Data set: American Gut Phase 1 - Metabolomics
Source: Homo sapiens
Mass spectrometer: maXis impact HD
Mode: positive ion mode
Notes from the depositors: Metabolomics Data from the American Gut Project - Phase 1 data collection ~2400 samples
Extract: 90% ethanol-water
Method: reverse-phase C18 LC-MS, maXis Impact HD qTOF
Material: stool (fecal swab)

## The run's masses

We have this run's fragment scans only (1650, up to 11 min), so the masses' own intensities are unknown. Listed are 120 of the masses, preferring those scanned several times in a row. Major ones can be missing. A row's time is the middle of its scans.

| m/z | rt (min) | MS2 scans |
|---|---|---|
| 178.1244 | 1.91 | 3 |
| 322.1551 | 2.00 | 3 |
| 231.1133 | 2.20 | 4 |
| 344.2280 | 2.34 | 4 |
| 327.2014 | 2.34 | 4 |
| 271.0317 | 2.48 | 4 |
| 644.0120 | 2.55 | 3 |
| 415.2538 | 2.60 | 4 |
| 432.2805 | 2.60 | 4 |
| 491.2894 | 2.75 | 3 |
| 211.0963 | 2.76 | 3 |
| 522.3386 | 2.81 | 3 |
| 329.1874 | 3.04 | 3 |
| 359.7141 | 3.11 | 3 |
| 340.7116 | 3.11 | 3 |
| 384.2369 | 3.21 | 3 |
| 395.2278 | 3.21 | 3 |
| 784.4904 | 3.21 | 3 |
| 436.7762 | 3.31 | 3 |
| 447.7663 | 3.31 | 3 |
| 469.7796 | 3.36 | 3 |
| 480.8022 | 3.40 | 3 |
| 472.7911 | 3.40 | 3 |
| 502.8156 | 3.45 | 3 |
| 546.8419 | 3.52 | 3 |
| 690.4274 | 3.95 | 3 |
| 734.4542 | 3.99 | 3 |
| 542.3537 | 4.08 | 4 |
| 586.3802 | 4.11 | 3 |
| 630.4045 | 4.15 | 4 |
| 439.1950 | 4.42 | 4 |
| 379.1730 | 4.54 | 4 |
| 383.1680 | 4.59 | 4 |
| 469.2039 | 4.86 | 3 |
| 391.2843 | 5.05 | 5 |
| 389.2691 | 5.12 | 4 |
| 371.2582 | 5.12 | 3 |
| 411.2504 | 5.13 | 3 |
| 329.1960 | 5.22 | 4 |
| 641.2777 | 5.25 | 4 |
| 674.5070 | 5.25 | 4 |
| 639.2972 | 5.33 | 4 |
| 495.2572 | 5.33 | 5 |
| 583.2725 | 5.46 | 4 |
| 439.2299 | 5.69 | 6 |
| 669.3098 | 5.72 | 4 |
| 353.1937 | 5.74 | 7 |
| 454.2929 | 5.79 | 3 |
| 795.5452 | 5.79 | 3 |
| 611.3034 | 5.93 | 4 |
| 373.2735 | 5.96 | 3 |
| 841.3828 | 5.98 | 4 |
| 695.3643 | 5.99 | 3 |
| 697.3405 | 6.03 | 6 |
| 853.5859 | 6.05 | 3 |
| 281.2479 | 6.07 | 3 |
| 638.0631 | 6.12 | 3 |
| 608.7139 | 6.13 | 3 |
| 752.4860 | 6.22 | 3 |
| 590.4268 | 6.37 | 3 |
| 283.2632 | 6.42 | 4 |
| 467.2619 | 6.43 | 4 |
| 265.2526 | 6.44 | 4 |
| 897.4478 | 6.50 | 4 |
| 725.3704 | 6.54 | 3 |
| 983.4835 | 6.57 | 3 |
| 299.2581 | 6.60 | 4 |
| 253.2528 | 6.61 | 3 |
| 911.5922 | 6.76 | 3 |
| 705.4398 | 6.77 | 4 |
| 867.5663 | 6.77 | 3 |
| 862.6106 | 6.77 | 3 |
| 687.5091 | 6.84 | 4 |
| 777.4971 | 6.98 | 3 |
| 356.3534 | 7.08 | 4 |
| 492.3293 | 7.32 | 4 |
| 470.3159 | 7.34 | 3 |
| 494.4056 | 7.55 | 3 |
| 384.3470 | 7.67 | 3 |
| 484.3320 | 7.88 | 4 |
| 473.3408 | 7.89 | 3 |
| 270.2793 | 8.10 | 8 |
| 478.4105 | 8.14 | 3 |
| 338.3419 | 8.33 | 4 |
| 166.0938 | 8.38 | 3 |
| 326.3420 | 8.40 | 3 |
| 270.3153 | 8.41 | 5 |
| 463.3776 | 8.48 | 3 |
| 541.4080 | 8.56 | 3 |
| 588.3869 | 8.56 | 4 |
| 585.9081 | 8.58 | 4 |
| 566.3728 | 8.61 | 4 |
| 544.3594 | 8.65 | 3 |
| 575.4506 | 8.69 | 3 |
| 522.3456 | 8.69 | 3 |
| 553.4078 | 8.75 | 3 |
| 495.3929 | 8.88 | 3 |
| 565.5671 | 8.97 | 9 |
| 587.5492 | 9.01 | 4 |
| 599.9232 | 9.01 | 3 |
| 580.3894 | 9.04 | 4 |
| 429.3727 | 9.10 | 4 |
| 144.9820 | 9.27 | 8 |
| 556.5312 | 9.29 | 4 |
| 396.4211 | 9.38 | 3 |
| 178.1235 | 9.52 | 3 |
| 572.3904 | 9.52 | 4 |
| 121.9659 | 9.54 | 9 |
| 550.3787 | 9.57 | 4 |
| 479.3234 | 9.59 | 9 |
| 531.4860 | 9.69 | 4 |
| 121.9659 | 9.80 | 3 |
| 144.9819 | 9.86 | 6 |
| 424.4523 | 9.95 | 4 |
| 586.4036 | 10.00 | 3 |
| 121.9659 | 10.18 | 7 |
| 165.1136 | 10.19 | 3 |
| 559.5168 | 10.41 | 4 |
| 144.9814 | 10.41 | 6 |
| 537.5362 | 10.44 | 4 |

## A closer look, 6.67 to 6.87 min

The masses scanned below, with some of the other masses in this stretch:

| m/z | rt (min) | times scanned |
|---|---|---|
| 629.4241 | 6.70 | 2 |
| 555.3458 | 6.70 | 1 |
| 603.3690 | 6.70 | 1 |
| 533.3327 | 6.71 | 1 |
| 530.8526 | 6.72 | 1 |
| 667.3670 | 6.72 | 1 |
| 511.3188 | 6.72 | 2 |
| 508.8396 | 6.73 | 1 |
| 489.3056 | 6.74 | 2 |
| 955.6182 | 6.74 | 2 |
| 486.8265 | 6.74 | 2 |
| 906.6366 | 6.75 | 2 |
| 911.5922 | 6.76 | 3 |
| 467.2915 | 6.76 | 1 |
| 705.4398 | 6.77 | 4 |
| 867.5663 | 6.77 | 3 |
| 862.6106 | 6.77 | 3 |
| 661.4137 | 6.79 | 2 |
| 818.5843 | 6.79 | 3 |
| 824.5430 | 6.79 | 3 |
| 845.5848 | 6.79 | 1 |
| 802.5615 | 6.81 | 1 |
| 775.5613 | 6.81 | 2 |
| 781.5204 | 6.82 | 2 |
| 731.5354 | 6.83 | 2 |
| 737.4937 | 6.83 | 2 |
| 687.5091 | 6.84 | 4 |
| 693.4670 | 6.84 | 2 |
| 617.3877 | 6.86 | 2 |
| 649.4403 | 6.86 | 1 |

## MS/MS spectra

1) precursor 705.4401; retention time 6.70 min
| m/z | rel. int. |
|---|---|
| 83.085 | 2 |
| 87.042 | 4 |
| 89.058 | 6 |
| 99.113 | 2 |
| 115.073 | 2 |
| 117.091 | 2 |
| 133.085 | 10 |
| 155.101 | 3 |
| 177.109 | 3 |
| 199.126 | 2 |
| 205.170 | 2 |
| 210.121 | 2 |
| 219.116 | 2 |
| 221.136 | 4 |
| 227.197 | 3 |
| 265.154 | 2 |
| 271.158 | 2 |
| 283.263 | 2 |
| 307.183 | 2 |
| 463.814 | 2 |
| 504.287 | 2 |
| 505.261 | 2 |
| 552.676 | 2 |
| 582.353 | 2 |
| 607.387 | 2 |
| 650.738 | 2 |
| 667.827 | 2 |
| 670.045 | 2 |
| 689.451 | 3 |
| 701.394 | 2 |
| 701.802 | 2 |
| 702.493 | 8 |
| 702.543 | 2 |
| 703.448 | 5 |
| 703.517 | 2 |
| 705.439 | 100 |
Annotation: Best ion formula, uncertain: C34H66NaO13+. A better scan would help confirm this.

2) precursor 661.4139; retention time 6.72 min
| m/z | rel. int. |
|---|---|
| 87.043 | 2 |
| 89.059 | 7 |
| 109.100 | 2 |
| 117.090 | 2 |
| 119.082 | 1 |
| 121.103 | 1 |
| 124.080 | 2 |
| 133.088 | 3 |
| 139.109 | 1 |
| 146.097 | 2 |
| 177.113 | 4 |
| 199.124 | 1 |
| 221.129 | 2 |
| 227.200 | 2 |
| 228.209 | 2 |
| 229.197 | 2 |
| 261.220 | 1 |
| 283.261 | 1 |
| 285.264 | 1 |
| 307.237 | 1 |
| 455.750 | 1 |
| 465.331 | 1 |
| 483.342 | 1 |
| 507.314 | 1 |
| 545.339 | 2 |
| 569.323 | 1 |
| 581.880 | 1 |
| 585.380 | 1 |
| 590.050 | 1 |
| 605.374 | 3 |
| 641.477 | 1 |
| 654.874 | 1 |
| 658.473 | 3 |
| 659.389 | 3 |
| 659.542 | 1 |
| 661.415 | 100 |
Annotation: Best ion formula, uncertain: C34H61O12+. A better scan would help confirm this.

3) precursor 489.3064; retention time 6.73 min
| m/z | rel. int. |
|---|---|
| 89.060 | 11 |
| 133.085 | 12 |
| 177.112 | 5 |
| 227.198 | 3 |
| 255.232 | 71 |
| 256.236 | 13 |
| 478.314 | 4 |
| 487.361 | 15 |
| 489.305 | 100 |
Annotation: Best ion formula, uncertain: C25H45O9+. The call may need more than this one scan.
Annotated peaks:
- m/z 89.060 C4H9O2+
- m/z 177.112 C8H17O4+
- m/z 255.232 C16H31O2+
- m/z 489.305 C25H45O9+ (precursor)

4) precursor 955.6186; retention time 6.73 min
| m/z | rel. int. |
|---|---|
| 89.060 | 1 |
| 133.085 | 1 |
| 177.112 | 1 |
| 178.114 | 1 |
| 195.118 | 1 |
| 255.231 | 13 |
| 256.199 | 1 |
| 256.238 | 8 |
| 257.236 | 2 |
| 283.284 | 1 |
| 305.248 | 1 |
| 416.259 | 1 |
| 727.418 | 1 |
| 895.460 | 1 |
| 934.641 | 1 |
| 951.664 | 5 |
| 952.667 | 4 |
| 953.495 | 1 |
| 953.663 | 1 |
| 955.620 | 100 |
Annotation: The ion is C46H92NaO18+. Another ion of the same compound would help confirm this.

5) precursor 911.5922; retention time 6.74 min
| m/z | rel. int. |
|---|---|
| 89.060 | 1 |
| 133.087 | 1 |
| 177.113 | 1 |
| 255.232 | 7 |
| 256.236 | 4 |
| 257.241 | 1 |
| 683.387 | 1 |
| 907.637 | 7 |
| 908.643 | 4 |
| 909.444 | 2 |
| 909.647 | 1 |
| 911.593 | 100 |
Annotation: Best ion formula, uncertain: C44H88NaO17+.

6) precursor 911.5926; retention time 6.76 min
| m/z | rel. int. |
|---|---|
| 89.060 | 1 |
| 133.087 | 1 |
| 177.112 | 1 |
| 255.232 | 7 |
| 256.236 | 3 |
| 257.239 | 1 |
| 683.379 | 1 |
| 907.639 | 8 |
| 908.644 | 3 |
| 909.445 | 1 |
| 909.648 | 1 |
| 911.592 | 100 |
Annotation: Best ion formula, uncertain: C44H88NaO17+.

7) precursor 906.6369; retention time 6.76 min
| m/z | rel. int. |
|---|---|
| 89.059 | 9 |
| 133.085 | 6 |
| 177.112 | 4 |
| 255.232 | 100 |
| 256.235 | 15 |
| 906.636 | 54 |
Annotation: [M+NH4]+ of C44H88O17; probably CCCCCCCCCCCCCC(=O)OCCOCCOCCOCCOCCOCCOCCOCCOCCOCCOCCOCCOCCOCCOCCO or a near isomer. Likely class: Fatty Acyls.
Annotated peaks:
- m/z 89.059 C4H9O2+
- m/z 177.112 C8H17O4+
- m/z 255.232 C16H31O2+
- m/z 906.636 C44H92NO17+ (precursor)

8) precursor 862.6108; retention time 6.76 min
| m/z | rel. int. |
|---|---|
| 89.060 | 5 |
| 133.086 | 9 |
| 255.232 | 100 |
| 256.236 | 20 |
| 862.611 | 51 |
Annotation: [M+NH4]+ of C42H84O16; probably CCCCCCCCCCCCCC(=O)OCCOCCOCCOCCOCCOCCOCCOCCOCCOCCOCCOCCOCCOCCO or a near isomer. Likely class: Fatty Acyls.
Annotated peaks:
- m/z 89.060 C4H9O2+
- m/z 255.232 C16H31O2+
- m/z 862.611 C42H88NO16+ (precursor)

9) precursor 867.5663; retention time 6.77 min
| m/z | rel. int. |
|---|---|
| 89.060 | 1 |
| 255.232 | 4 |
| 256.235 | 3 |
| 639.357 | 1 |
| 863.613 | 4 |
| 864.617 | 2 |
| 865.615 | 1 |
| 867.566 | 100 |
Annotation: Comes out with scan 8, and the two masses fit one molecule, C42H84O16, as [M+NH4]+ there and [M+Na]+ here. That would make the ion C42H84NaO16+.

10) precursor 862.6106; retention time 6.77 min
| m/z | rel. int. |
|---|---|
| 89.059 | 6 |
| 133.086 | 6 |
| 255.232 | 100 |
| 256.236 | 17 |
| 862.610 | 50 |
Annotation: [M+NH4]+ of C42H84O16; probably CCCCCCCCCCCCCC(=O)OCCOCCOCCOCCOCCOCCOCCOCCOCCOCCOCCOCCOCCOCCO or a near isomer. Likely class: Fatty Acyls.
Annotated peaks:
- m/z 89.059 C4H9O2+
- m/z 255.232 C16H31O2+
- m/z 862.610 C42H88NO16+ (precursor)

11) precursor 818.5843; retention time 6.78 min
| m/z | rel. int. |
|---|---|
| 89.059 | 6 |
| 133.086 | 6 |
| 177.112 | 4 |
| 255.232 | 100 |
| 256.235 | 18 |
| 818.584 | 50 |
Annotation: [M+NH4]+ of C40H80O15; probably CCCCCCCCCCCCCC(=O)OCCOCCOCCOCCOCCOCCOCCOCCOCCOCCOCCOCCOCCO or a near isomer. Likely class: Fatty Acyls.
Annotated peaks:
- m/z 89.059 C4H9O2+
- m/z 177.112 C8H17O4+
- m/z 255.232 C16H31O2+
- m/z 818.584 C40H84NO15+ (precursor)

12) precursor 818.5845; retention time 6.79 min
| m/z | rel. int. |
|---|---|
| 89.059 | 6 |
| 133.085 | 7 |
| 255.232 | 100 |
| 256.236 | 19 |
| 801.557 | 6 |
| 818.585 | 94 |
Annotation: [M+NH4]+ of C40H80O15; probably CCCCCCCCCCCCCC(=O)OCCOCCOCCOCCOCCOCCOCCOCCOCCOCCOCCOCCOCCO or a near isomer. Likely class: Fatty Acyls.
Annotated peaks:
- m/z 89.059 C4H9O2+
- m/z 255.232 C16H31O2+
- m/z 801.557 C40H81O15+
- m/z 818.585 C40H84NO15+ (precursor)

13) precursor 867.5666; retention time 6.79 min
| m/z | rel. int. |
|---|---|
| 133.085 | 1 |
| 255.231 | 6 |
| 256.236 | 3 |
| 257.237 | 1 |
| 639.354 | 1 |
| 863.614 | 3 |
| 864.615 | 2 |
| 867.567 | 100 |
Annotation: Appears at about the same time as scan 8, and together they fit one molecule, C42H84O16, as [M+NH4]+ there and [M+Na]+ here. So this ion is probably C42H84NaO16+.

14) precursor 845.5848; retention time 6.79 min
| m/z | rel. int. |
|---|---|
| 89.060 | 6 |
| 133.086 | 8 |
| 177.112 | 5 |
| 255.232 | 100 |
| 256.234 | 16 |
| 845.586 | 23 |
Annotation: Comes out with scan 8, and the two masses fit one molecule, C42H84O16, as [M+NH4]+ there and [M+H]+ here. [M+H]+ of C42H84O16; a weak lead is CCCCCCCCCCCCCC(=O)OCCOCCOCCOCCOCCOCCOCCOCCOCCOCCOCCOCCOCCOCCO or something close to it.
Annotated peaks:
- m/z 89.060 C4H9O2+
- m/z 177.112 C8H17O4+
- m/z 255.232 C16H31O2+
- m/z 845.586 C42H85O16+ (precursor)

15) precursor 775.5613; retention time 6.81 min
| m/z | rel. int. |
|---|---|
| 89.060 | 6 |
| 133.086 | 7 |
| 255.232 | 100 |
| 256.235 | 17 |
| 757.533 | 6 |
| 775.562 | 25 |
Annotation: Best ion formula, uncertain: C39H81O14+. The selected precursor is its M+2 isotope peak.

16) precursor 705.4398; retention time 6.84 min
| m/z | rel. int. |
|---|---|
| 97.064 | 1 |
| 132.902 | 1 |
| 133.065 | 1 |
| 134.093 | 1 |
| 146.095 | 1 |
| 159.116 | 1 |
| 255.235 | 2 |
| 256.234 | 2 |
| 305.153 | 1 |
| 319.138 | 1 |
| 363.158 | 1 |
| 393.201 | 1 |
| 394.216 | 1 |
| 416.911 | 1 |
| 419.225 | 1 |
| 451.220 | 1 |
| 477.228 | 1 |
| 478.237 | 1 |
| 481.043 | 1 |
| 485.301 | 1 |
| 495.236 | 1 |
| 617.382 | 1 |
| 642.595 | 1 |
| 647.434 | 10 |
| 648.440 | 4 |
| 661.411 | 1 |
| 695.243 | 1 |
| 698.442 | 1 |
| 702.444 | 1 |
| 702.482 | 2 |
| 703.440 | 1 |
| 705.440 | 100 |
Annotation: Ion C34H66NaO13+, likely [M+Na]+ of C34H66O13; structure open.
Structure candidates for C34H66O13 [M+Na]+, most likely first:
- 22% CCCCCCCCCCCCCC(=O)OCCOCCOCCOCCOCCOCCOCCOCCOCCOCC(=O)O (in silico)
- 78% something else
Annotated peaks:
- m/z 97.064 C6H9O+
- m/z 133.065 C9H9O+
- m/z 159.116 C12H15+
- m/z 305.153 C21H21O2+
- m/z 419.225 C18H36NaO9+
- m/z 451.220 C20H35O11+
- m/z 477.228 C20H38NaO11+
- m/z 661.411 C32H62NaO12+
- m/z 705.440 C34H66NaO13+ (precursor)

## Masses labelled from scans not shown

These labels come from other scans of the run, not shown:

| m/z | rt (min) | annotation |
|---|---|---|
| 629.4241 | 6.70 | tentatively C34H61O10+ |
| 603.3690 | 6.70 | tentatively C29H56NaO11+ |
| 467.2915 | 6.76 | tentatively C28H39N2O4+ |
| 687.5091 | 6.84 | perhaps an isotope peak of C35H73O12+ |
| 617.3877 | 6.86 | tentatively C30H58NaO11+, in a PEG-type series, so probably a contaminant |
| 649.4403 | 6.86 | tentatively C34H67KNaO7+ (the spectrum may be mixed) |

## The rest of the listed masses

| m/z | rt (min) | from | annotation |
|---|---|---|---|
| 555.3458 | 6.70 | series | likely an ethoxylated polymer, one of a series 44.026 Da apart in neutral mass |
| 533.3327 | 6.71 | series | likely an ethoxylated polymer, one of a series 44.026 Da apart in neutral mass |
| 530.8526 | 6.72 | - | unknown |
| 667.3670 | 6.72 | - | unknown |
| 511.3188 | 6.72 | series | likely an ethoxylated polymer, one of a series 44.026 Da apart in neutral mass |
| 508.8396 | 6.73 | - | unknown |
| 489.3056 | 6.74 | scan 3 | tentatively C25H45O9+, in a PEG-type series, so probably a contaminant |
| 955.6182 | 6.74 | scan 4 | probably C46H92NaO18+ |
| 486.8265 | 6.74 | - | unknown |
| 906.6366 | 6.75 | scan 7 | likely CCCCCCCCCCCCCC(=O)OCCOCCOCCOCCOCCOCCOCCOCCOCCOCCOCCOCCOCCOCCOCCO or an isomer, C44H88O17 [M+NH4]+, usually a lab contaminant |
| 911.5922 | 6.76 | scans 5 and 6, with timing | probably [M+Na]+ of the molecule that gives 906.6366 (C44H88O17), usually a lab contaminant |
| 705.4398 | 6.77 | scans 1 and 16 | probably C34H66O13 [M+Na]+, in a PEG-type series, so probably a contaminant |
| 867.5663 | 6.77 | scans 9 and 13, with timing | probably [M+Na]+ of the molecule that gives 862.6106 (C42H84O16), usually a lab contaminant |
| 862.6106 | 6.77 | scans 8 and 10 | likely CCCCCCCCCCCCCC(=O)OCCOCCOCCOCCOCCOCCOCCOCCOCCOCCOCCOCCOCCOCCO or an isomer, C42H84O16 [M+NH4]+, usually a lab contaminant |
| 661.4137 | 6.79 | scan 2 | tentatively C34H61O12+, in a PEG-type series, so probably a contaminant |
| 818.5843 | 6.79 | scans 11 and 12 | likely CCCCCCCCCCCCCC(=O)OCCOCCOCCOCCOCCOCCOCCOCCOCCOCCOCCOCCOCCO or an isomer, C40H80O15 [M+NH4]+, usually a lab contaminant |
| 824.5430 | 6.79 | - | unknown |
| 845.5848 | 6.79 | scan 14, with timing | probably [M+H]+ of the molecule that gives 862.6106 (C42H84O16), usually a lab contaminant |
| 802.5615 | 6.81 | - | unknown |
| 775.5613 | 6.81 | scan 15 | perhaps an isotope peak of C39H81O14+ |
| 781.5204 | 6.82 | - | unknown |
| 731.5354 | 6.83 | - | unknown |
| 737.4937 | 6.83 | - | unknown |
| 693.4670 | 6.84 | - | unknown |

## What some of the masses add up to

- At 6.75 min, 2 masses probably come from one molecule, likely CCCCCCCCCCCCCC(=O)OCCOCCOCCOCCOCCOCCOCCOCCOCCOCCOCCOCCOCCOCCOCCO or an isomer (C44H88O17), usually a lab contaminant: 906.6366 [M+NH4]+ and 911.5922 [M+Na]+.
- At 6.77 min, 3 masses probably come from one molecule, likely CCCCCCCCCCCCCC(=O)OCCOCCOCCOCCOCCOCCOCCOCCOCCOCCOCCOCCOCCOCCO or an isomer (C42H84O16), usually a lab contaminant: 862.6106 [M+NH4]+, 845.5848 [M+H]+ and 867.5663 [M+Na]+.